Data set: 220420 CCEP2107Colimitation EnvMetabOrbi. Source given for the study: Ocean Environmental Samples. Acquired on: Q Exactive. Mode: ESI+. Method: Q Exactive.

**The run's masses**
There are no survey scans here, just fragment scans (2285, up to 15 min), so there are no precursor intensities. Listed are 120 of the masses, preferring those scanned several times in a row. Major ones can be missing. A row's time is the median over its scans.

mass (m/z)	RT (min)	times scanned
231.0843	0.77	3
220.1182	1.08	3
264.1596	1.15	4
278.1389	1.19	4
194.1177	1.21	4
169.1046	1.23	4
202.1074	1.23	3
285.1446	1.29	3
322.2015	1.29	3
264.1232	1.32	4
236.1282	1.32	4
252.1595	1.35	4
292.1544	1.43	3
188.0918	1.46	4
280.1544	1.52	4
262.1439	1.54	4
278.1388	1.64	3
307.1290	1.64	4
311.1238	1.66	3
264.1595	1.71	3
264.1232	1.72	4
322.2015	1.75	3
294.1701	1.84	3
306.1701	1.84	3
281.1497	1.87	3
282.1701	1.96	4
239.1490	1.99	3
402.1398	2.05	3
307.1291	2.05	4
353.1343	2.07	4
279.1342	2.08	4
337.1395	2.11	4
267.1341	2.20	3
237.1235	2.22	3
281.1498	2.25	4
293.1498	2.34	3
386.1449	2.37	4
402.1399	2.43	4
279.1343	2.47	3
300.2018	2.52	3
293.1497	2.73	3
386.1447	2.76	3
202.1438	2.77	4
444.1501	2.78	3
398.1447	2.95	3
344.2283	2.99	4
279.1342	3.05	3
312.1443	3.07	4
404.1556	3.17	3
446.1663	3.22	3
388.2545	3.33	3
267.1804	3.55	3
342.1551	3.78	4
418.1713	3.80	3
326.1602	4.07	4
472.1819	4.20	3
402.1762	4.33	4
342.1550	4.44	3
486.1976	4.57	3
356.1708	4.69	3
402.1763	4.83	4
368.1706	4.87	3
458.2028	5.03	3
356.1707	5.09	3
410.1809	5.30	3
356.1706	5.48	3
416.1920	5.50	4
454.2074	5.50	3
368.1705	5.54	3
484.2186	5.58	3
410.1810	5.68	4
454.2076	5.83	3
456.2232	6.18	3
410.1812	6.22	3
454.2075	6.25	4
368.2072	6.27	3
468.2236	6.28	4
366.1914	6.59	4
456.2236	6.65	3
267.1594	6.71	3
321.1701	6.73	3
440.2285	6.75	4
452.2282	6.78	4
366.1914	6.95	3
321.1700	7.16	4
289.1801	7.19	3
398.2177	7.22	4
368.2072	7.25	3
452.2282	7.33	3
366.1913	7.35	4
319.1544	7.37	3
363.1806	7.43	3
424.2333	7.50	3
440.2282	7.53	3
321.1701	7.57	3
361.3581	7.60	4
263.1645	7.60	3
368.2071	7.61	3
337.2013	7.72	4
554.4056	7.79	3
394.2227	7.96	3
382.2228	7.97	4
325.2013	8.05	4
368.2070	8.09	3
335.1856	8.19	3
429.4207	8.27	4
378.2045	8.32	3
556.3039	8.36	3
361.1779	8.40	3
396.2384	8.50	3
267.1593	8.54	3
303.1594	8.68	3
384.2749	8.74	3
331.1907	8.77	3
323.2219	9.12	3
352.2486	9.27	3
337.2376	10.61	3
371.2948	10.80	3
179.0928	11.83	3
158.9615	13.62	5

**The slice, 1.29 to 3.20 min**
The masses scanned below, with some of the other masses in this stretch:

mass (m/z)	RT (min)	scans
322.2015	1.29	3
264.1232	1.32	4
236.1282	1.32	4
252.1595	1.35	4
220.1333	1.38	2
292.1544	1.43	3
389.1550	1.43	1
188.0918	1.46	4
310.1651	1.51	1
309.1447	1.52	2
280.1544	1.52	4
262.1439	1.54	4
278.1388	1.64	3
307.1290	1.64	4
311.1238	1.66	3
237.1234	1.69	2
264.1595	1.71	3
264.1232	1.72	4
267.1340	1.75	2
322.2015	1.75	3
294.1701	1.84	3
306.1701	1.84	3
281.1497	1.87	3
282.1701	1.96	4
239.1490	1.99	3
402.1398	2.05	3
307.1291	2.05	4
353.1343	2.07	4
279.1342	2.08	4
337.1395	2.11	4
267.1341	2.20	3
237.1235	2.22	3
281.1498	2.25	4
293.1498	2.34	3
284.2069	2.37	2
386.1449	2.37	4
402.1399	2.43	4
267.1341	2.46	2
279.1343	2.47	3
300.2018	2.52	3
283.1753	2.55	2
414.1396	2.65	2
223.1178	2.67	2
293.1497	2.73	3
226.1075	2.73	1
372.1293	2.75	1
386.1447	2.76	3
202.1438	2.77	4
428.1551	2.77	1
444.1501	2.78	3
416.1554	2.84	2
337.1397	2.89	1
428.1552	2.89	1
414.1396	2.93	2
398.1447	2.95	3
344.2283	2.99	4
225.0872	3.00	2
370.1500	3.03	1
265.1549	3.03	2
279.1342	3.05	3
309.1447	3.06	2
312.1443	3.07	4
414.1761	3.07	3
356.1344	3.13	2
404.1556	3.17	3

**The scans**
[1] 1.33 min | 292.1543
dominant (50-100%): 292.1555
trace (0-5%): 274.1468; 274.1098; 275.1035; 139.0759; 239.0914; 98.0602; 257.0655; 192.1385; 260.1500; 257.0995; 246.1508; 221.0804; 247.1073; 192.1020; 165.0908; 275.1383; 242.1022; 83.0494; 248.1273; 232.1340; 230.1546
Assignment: Tentative composition C16H22NO4+.
Peaks: 292.1555: C16H22NO4+ precursor; 232.1340: C14H18NO2+ (loss of C2H4O2); 230.1546: C15H20NO+ (loss of CH2O3); 221.0804: C12H13O4+ (loss of C4H9N); 192.1385: C12H18NO+; 192.1020: C11H14NO2+; 165.0908: C10H13O2+; 139.0759: C8H11O2+; 98.0602: C5H8NO+; 83.0494: C5H7O+

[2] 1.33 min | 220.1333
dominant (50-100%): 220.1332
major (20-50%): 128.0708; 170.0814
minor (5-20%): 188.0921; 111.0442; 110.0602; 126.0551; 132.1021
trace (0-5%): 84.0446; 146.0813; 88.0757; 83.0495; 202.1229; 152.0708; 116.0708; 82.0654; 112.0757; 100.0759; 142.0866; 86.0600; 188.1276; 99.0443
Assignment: C13H18NO2+; most likely C13H17NO2 as [M+H]+. No structure assigned.
Peaks: 220.1332: C13H18NO2+ precursor; 202.1229: C13H16NO+ (loss of H2O); 152.0708: C8H10NO2+ (loss of C5H8); 142.0866: C7H12NO2+ (loss of C6H6); 132.1021: C6H14NO2+ (loss of C7H4); 128.0708: C6H10NO2+ (loss of C7H8); 126.0551: C6H8NO2+ (loss of C7H10); 116.0708: C5H10NO2+; 112.0757: C6H10NO+; 111.0442: C6H7O2+; 110.0602: C6H8NO+; 100.0759: C5H10NO+; 99.0443: C5H7O2+; 88.0757: C4H10NO+; 86.0600: C4H8NO+; 84.0446: C4H6NO+; 83.0495: C5H7O+; 82.0654: C5H8N+

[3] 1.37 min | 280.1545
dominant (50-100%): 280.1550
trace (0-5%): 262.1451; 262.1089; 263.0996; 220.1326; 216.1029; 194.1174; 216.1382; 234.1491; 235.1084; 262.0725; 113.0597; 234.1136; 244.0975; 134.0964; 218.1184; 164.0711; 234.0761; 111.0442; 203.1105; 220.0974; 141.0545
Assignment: Composition C15H22NO4+; not identified further.
Peaks: 280.1550: C15H22NO4+ precursor; 234.1491: C14H20NO2+ (loss of CH2O2); 234.1136: C13H16NO3+ (loss of C2H6O); 220.1326: C13H18NO2+ (loss of C2H4O2); 220.0974: C12H14NO3+ (loss of C3H8O); 218.1184: C13H16NO2+ (loss of C2H6O2); 216.1382: C14H18NO+ (loss of CH2O2 + H2O); 216.1029: C13H14NO2+; 194.1174: C11H16NO2+ (loss of C4H6O2); 164.0711: C9H10NO2+; 141.0545: C7H9O3+; 134.0964: C9H12N+; 113.0597: C6H9O2+; 111.0442: C6H7O2+

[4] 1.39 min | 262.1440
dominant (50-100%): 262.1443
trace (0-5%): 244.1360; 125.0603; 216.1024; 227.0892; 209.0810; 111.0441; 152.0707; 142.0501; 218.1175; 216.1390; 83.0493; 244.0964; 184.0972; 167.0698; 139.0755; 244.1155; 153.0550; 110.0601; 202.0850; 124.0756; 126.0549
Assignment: C15H20NO3+; most likely C15H19NO3 as [M+H]+. No structure assigned.
Peaks: 262.1443: C15H20NO3+ precursor; 218.1175: C13H16NO2+ (loss of C2H4O); 216.1390: C14H18NO+ (loss of CH2O2); 216.1024: C13H14NO2+ (loss of C2H6O); 184.0972: C9H14NO3+ (loss of C6H6); 167.0698: C9H11O3+ (loss of C6H9N); 153.0550: C8H9O3+; 152.0707: C8H10NO2+; 142.0501: C6H8NO3+; 139.0755: C8H11O2+; 126.0549: C6H8NO2+; 125.0603: C7H9O2+; 124.0756: C7H10NO+; 111.0441: C6H7O2+; 110.0601: C6H8NO+; 83.0493: C5H7O+

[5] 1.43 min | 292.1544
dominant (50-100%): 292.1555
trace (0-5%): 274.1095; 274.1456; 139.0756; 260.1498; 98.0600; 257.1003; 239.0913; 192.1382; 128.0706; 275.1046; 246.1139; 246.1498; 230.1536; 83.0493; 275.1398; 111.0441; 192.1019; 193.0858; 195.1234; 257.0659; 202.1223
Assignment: C16H22NO4+; most likely C16H21NO4 as [M+H]+. No structure assigned.
Peaks: 292.1555: C16H22NO4+ precursor; 246.1498: C15H20NO2+ (loss of CH2O2); 230.1536: C15H20NO+ (loss of CH2O3); 202.1223: C13H16NO+ (loss of C3H6O3); 193.0858: C11H13O3+ (loss of C5H9NO); 192.1382: C12H18NO+; 192.1019: C11H14NO2+; 139.0756: C8H11O2+; 128.0706: C6H10NO2+; 111.0441: C6H7O2+; 98.0600: C5H8NO+; 83.0493: C5H7O+

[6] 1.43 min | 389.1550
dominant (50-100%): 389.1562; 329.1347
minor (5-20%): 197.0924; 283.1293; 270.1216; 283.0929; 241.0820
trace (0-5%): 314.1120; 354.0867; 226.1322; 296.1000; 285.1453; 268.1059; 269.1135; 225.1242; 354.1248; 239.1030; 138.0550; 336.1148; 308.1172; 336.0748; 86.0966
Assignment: C16H25N2O9+; most likely C16H24N2O9 as [M+H]+. No structure assigned.
Peaks: 389.1562: C16H25N2O9+ precursor; 329.1347: C14H21N2O7+ (loss of C2H4O2); 285.1453: C13H21N2O5+; 283.1293: C13H19N2O5+; 283.0929: C12H15N2O6+; 270.1216: C12H18N2O5+•; 269.1135: C12H17N2O5+; 241.0820: C10H13N2O5+; 225.1242: C11H17N2O3+; 197.0924: C9H13N2O3+

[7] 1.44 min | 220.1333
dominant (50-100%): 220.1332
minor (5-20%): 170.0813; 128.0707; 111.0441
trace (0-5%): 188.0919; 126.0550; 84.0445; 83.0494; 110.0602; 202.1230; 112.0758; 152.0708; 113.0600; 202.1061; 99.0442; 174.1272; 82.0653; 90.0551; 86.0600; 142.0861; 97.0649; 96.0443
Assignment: C13H18NO2+; most likely C13H17NO2 as [M+H]+. No structure assigned.
Peaks: 220.1332: C13H18NO2+ precursor; 202.1230: C13H16NO+ (loss of H2O); 174.1272: C12H16N+ (loss of CH2O2); 152.0708: C8H10NO2+ (loss of C5H8); 142.0861: C7H12NO2+ (loss of C6H6); 128.0707: C6H10NO2+ (loss of C7H8); 126.0550: C6H8NO2+ (loss of C7H10); 113.0600: C6H9O2+; 112.0758: C6H10NO+; 111.0441: C6H7O2+; 110.0602: C6H8NO+; 99.0442: C5H7O2+; 97.0649: C6H9O+; 96.0443: C5H6NO+; 90.0551: C3H8NO2+; 86.0600: C4H8NO+; 84.0445: C4H6NO+; 83.0494: C5H7O+; 82.0653: C5H8N+

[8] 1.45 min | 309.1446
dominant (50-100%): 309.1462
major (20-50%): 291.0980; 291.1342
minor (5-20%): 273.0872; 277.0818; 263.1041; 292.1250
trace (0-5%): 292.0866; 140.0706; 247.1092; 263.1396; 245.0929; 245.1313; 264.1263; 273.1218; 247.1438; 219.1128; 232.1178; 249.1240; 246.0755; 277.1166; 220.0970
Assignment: Composition C15H21N2O5+; not identified further. A better scan would help confirm this.

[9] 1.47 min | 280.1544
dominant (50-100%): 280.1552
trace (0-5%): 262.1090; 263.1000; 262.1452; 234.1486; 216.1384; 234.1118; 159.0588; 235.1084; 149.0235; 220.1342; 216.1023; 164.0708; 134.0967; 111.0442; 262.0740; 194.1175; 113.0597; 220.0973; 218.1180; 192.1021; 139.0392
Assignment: Tentative composition C15H22NO4+.
Peaks: 280.1552: C15H22NO4+ precursor; 234.1486: C14H20NO2+ (loss of CH2O2); 220.1342: C13H18NO2+ (loss of C2H4O2); 220.0973: C12H14NO3+ (loss of C3H8O); 218.1180: C13H16NO2+ (loss of C2H6O2); 216.1384: C14H18NO+ (loss of CH2O2 + H2O); 216.1023: C13H14NO2+; 194.1175: C11H16NO2+ (loss of C4H6O2); 192.1021: C11H14NO2+ (loss of C4H8O2); 164.0708: C9H10NO2+; 149.0235: C8H5O3+; 139.0392: C7H7O3+; 134.0967: C9H12N+; 113.0597: C6H9O2+; 111.0442: C6H7O2+

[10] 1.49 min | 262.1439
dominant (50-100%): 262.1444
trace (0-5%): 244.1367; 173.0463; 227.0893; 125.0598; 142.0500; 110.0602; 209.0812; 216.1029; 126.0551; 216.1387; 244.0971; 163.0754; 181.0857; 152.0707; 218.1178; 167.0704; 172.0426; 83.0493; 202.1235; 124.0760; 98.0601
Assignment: Tentative composition C15H20NO3+.
Peaks: 262.1444: C15H20NO3+ precursor; 218.1178: C13H16NO2+ (loss of C2H4O); 216.1387: C14H18NO+ (loss of CH2O2); 216.1029: C13H14NO2+ (loss of C2H6O); 202.1235: C13H16NO+ (loss of C2H4O2); 181.0857: C10H13O3+ (loss of C5H7N); 167.0704: C9H11O3+ (loss of C6H9N); 163.0754: C10H11O2+ (loss of C5H9NO); 152.0707: C8H10NO2+; 142.0500: C6H8NO3+; 126.0551: C6H8NO2+; 125.0598: C7H9O2+; 124.0760: C7H10NO+; 110.0602: C6H8NO+; 98.0601: C5H8NO+; 83.0493: C5H7O+

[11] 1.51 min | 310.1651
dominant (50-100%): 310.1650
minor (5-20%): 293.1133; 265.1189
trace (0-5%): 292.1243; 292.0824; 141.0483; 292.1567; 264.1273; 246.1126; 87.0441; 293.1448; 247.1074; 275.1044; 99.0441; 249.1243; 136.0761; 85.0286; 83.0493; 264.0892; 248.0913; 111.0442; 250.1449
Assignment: Composition C16H24NO5+; not identified further. This ion alone may not settle the call.

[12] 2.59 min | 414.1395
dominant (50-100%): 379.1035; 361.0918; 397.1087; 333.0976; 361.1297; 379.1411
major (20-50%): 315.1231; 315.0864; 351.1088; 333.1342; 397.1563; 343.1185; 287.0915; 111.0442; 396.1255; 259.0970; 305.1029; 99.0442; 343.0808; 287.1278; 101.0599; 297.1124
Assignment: C18H24NO10+; most likely C18H20O10 as [M+NH4]+. No structure assigned.
Peaks: 379.1035: C18H19O9+ (loss of H2O + NH3); 361.0918: C18H17O8+ (loss of 2 H2O + NH3); 351.1088: C17H19O8+ (loss of CH5NO2); 343.0808: C18H15O7+; 333.0976: C17H17O7+; 315.0864: C17H15O6+; 305.1029: C16H17O6+; 287.1278: C17H19O4+; 287.0915: C16H15O5+; 259.0970: C15H15O4+; 111.0442: C6H7O2+; 101.0599: C5H9O2+; 99.0442: C5H7O2+

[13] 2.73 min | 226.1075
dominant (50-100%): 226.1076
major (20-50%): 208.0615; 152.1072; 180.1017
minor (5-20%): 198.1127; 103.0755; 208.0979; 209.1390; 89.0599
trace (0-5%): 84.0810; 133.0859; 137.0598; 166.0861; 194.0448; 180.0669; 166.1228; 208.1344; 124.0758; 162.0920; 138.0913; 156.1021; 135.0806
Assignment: C11H16NO4+; most likely C11H15NO4 as [M+H]+. No structure assigned.
Peaks: 226.1076: C11H16NO4+ precursor; 208.0979: C11H14NO3+ (loss of H2O); 198.1127: C10H16NO3+ (loss of CO); 180.1017: C10H14NO2+ (loss of CH2O2); 166.0861: C9H12NO2+ (loss of C2H4O2); 162.0920: C10H12NO+ (loss of CH2O2 + H2O); 156.1021: C8H14NO2+ (loss of C3H2O2); 152.1072: C9H14NO+ (loss of C2H2O3); 138.0913: C8H12NO+ (loss of C3H4O3); 137.0598: C8H9O2+ (loss of C3H7NO2); 135.0806: C9H11O+ (loss of C2H5NO3); 133.0859: C6H13O3+ (loss of C5H3NO); 124.0758: C7H10NO+; 103.0755: C5H11O2+; 89.0599: C4H9O2+; 84.0810: C5H10N+

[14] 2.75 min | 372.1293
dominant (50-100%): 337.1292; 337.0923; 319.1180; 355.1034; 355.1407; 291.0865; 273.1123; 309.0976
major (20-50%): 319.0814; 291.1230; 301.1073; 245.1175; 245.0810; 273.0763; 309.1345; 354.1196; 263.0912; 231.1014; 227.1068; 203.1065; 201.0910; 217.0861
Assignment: Composition C16H22NO9+; not identified further.
Peaks: 355.1034: C16H19O9+ (loss of NH3); 354.1196: C16H20NO8+ (loss of H2O); 337.0923: C16H17O8+ (loss of H2O + NH3); 319.0814: C16H15O7+ (loss of 2 H2O + NH3); 309.0976: C15H17O7+ (loss of CH5NO2); 291.0865: C15H15O6+; 273.0763: C15H13O5+; 263.0912: C14H15O5+; 245.1175: C15H17O3+; 245.0810: C14H13O4+; 231.1014: C14H15O3+; 227.1068: C15H15O2+; 217.0861: C13H13O3+; 203.1065: C13H15O2+; 201.0910: C13H13O2+

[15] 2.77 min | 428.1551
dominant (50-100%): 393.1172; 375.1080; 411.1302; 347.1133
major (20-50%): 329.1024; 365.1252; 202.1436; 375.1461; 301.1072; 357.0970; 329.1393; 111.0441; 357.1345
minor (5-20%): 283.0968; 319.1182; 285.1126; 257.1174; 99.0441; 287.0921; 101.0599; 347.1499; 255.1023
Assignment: Composition C19H26NO10+; not identified further.
Peaks: 411.1302: C19H23O10+ (loss of NH3); 375.1080: C19H19O8+ (loss of 2 H2O + NH3); 357.0970: C19H17O7+; 347.1133: C18H19O7+; 329.1024: C18H17O6+; 319.1182: C17H19O6+; 301.1072: C17H17O5+; 287.0921: C16H15O5+; 285.1126: C17H17O4+; 283.0968: C17H15O4+; 257.1174: C16H17O3+; 255.1023: C16H15O3+; 202.1436: C10H20NO3+; 111.0441: C6H7O2+; 101.0599: C5H9O2+; 99.0441: C5H7O2+

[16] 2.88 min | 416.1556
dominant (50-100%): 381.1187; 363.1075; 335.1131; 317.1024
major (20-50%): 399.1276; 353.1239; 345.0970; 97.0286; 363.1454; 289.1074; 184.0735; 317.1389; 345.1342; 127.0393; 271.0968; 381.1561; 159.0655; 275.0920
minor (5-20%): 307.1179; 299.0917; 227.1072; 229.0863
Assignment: Losses from the precursor: H2O + NH3 to 381.1187. Formula candidates: C18H26NO10+ 0.89. If C18H26NO10+: peaks explained: 381.1187 C18H21O9+, 363.1075 C18H19O8+, 353.1239 C17H21O8+, 345.0970 C18H17O7+, 335.1131 C17H19O7+, 317.1024 C17H17O6+, 307.1179 C16H19O6+, 299.0917 C17H15O5+, 289.1074 C16H17O5+, 275.0920 C15H15O5+, 271.0968 C16H15O4+, 227.1072 C15H15O2+, 159.0655 C7H11O4+, 127.0393 C6H7O3+, 97.0286 C5H5O2+. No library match.

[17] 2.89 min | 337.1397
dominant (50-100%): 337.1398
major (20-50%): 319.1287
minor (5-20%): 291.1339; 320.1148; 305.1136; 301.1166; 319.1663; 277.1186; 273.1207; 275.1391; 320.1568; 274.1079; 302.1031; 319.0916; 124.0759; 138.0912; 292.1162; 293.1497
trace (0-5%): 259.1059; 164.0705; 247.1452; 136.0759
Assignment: C16H21N2O6+; most likely C16H20N2O6 as [M+H]+. No structure assigned.
Peaks: 337.1398: C16H21N2O6+ precursor; 319.1287: C16H19N2O5+ (loss of H2O); 305.1136: C15H17N2O5+ (loss of CH4O); 302.1031: C16H16NO5+ (loss of H2O + NH3); 293.1497: C15H21N2O4+ (loss of CO2); 291.1339: C15H19N2O4+ (loss of CH2O2); 277.1186: C14H17N2O4+ (loss of C2H4O2); 275.1391: C15H19N2O3+ (loss of CH2O3); 274.1079: C15H16NO4+ (loss of CH5NO2); 273.1207: C12H19NO6+•; 259.1059: C11H17NO6+•; 247.1452: C14H19N2O2+ (loss of C2H2O4); 164.0705: C9H10NO2+; 138.0912: C8H12NO+; 136.0759: C8H10NO+; 124.0759: C7H10NO+

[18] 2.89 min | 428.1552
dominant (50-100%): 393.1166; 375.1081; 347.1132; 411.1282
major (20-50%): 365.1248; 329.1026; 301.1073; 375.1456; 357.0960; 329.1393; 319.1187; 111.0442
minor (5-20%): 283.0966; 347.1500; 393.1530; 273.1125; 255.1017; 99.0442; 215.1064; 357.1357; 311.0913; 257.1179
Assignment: C19H26NO10+; most likely C19H22O10 as [M+NH4]+. No structure assigned.
Peaks: 411.1282: C19H23O10+ (loss of NH3); 375.1081: C19H19O8+ (loss of 2 H2O + NH3); 347.1132: C18H19O7+; 329.1026: C18H17O6+; 319.1187: C17H19O6+; 311.0913: C18H15O5+; 301.1073: C17H17O5+; 283.0966: C17H15O4+; 273.1125: C16H17O4+; 257.1179: C16H17O3+; 255.1017: C16H15O3+; 215.1064: C14H15O2+; 111.0442: C6H7O2+; 99.0442: C5H7O2+

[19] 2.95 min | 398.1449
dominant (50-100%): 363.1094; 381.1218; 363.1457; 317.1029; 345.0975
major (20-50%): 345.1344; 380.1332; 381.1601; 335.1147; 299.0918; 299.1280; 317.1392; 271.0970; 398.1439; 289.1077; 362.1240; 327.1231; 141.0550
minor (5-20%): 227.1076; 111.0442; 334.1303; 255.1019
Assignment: Composition C18H24NO9+; not identified further.

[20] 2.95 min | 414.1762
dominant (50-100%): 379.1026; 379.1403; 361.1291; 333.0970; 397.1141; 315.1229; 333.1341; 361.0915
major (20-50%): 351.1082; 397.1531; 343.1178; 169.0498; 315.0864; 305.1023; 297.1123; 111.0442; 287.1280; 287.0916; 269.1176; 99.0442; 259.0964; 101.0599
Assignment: C19H28NO9+; most likely C19H24O9 as [M+NH4]+. No structure assigned.
Peaks: 379.1403: C19H23O8+ (loss of H2O + NH3); 361.1291: C19H21O7+ (loss of 2 H2O + NH3); 351.1082: C17H19O8+; 343.1178: C19H19O6+; 333.1341: C18H21O6+; 333.0970: C17H17O7+; 315.1229: C18H19O5+; 315.0864: C17H15O6+; 305.1023: C16H17O6+; 297.1123: C18H17O4+; 287.1280: C17H19O4+; 287.0916: C16H15O5+; 269.1176: C17H17O3+; 169.0498: C8H9O4+; 111.0442: C6H7O2+; 101.0599: C5H9O2+; 99.0442: C5H7O2+

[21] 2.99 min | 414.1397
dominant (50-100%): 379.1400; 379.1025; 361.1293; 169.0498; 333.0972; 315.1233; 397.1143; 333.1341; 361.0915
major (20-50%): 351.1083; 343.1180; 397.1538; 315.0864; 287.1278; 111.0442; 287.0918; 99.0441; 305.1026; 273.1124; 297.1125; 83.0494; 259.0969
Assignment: C18H24NO10+; most likely C18H20O10 as [M+NH4]+. No structure assigned.
Peaks: 397.1143: C18H21O10+ (loss of NH3); 379.1025: C18H19O9+ (loss of H2O + NH3); 361.0915: C18H17O8+ (loss of 2 H2O + NH3); 351.1083: C17H19O8+ (loss of CH5NO2); 333.0972: C17H17O7+; 315.0864: C17H15O6+; 305.1026: C16H17O6+; 287.1278: C17H19O4+; 287.0918: C16H15O5+; 273.1124: C16H17O4+; 259.0969: C15H15O4+; 169.0498: C8H9O4+; 111.0442: C6H7O2+; 99.0441: C5H7O2+; 83.0494: C5H7O+

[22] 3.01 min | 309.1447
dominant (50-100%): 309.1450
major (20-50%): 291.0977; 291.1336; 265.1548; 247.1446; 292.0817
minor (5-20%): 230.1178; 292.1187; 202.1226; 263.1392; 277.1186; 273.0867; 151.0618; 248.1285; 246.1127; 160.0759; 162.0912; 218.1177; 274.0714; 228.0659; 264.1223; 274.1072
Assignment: Composition C15H21N2O5+; not identified further. A better scan would help confirm this.
Peaks: 309.1450: C15H21N2O5+ precursor; 292.1187: C15H18NO5+ (loss of NH3); 291.1336: C15H19N2O4+ (loss of H2O); 277.1186: C14H17N2O4+ (loss of CH4O); 274.1072: C15H16NO4+ (loss of H2O + NH3); 265.1548: C14H21N2O3+ (loss of CO2); 263.1392: C14H19N2O3+ (loss of CH2O2); 248.1285: C14H18NO3+ (loss of CH3NO2); 247.1446: C14H19N2O2+ (loss of CH2O3); 246.1127: C14H16NO3+ (loss of CH5NO2); 230.1178: C14H16NO2+ (loss of CH5NO3); 228.0659: C13H10NO3+; 218.1177: C13H16NO2+ (loss of C2H5NO3); 202.1226: C13H16NO+; 162.0912: C10H12NO+; 160.0759: C10H10NO+

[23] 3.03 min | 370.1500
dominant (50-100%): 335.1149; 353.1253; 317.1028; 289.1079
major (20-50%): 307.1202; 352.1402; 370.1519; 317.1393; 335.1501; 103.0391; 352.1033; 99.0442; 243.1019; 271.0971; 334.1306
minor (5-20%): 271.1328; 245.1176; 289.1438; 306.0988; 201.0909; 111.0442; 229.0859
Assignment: Composition C17H24NO8+; not identified further.

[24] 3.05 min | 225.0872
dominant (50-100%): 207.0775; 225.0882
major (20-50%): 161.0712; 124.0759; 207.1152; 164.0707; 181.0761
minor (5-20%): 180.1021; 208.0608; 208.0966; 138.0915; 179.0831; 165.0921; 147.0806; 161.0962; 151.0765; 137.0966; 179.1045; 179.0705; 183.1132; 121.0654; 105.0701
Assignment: C10H13N2O4+; most likely C10H12N2O4 as [M+H]+. No structure assigned.
Peaks: 225.0882: C10H13N2O4+ precursor; 208.0608: C10H10NO4+ (loss of NH3); 207.0775: C10H11N2O3+ (loss of H2O); 164.0707: C9H10NO2+ (loss of CH3NO2); 161.0712: C9H9N2O+ (loss of CH2O2 + H2O); 151.0765: C9H11O2+ (loss of CH2N2O2); 138.0915: C8H12NO+ (loss of C2HNO3); 137.0966: C9H13O+ (loss of CN2O3); 124.0759: C7H10NO+; 121.0654: C8H9O+; 105.0701: C8H9+

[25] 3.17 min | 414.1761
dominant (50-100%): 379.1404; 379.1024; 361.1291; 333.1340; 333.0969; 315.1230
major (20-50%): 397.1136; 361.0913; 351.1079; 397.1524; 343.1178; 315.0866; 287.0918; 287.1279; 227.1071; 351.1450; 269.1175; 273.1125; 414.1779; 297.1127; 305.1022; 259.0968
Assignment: C19H28NO9+; most likely C19H24O9 as [M+NH4]+. No structure assigned.
Peaks: 414.1779: C19H28NO9+ precursor; 361.1291: C19H21O7+ (loss of 2 H2O + NH3); 351.1450: C18H23O7+ (loss of CH5NO2); 351.1079: C17H19O8+; 343.1178: C19H19O6+; 333.1340: C18H21O6+; 333.0969: C17H17O7+; 315.1230: C18H19O5+; 315.0866: C17H15O6+; 305.1022: C16H17O6+; 297.1127: C18H17O4+; 287.1279: C17H19O4+; 287.0918: C16H15O5+; 273.1125: C16H17O4+; 269.1175: C17H17O3+; 227.1071: C15H15O2+

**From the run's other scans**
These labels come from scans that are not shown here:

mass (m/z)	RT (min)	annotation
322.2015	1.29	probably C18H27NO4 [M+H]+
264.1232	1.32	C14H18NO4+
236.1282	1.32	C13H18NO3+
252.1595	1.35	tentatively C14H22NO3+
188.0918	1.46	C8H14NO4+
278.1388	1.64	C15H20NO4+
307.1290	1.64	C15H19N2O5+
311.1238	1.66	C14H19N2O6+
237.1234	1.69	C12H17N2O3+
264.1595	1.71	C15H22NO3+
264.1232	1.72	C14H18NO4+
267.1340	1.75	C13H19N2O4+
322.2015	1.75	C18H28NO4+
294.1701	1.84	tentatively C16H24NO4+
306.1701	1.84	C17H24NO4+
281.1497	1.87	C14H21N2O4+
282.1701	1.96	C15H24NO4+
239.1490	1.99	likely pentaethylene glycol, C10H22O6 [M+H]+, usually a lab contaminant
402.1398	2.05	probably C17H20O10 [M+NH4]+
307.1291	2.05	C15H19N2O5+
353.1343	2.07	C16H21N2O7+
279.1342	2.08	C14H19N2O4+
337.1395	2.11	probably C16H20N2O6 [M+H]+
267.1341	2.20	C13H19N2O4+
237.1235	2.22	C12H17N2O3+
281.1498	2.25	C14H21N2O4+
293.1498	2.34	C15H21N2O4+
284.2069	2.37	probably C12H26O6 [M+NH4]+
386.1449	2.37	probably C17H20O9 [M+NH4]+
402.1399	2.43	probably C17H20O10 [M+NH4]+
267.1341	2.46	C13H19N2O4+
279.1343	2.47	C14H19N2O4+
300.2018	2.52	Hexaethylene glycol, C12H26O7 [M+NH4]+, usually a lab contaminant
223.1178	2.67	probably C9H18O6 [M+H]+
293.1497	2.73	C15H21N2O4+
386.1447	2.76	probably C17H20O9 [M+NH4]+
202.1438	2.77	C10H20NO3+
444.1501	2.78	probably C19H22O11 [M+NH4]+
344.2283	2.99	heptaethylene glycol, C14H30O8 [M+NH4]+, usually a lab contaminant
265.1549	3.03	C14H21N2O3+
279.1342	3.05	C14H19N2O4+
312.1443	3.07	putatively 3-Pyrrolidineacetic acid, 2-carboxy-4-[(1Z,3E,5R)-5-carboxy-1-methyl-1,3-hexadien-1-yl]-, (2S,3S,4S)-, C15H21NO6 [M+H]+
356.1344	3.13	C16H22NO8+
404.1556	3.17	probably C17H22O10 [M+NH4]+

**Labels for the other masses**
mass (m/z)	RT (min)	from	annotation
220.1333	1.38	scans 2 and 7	probably C13H17NO2 [M+H]+
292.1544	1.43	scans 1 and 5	probably C16H21NO4 [M+H]+
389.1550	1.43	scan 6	probably C16H24N2O9 [M+H]+
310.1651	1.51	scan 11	probably C16H24NO5+
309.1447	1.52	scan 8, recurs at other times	probably C15H21N2O5+ (perhaps background, or a peak's tail)
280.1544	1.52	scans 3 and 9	C15H22NO4+
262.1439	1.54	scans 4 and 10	probably C15H19NO3 [M+H]+
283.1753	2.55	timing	probably [M+H]+ of the molecule that gives 300.2018 (Hexaethylene glycol), usually a lab contaminant
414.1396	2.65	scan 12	probably C18H20O10 [M+NH4]+
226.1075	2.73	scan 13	probably C11H15NO4 [M+H]+
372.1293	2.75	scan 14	C16H22NO9+
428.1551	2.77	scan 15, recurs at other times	C19H26NO10+ (perhaps background, or a peak's tail)
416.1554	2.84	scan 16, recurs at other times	unassigned (perhaps background, or a peak's tail)
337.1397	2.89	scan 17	probably C16H20N2O6 [M+H]+
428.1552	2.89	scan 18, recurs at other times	probably C19H22O10 [M+NH4]+ (perhaps background, or a peak's tail)
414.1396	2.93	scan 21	probably C18H20O10 [M+NH4]+
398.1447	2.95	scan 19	probably C18H24NO9+
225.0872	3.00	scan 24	probably C10H12N2O4 [M+H]+
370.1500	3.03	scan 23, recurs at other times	probably C17H24NO8+ (perhaps background, or a peak's tail)
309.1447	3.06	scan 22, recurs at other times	probably C15H21N2O5+ (perhaps background, or a peak's tail)
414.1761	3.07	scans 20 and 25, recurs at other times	probably C19H24O9 [M+NH4]+ (perhaps background, or a peak's tail)

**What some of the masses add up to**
- At 2.52 min, 2 masses probably come from one molecule, Hexaethylene glycol (C12H26O7), usually a lab contaminant: 300.2018 [M+NH4]+ and 283.1753 [M+H]+.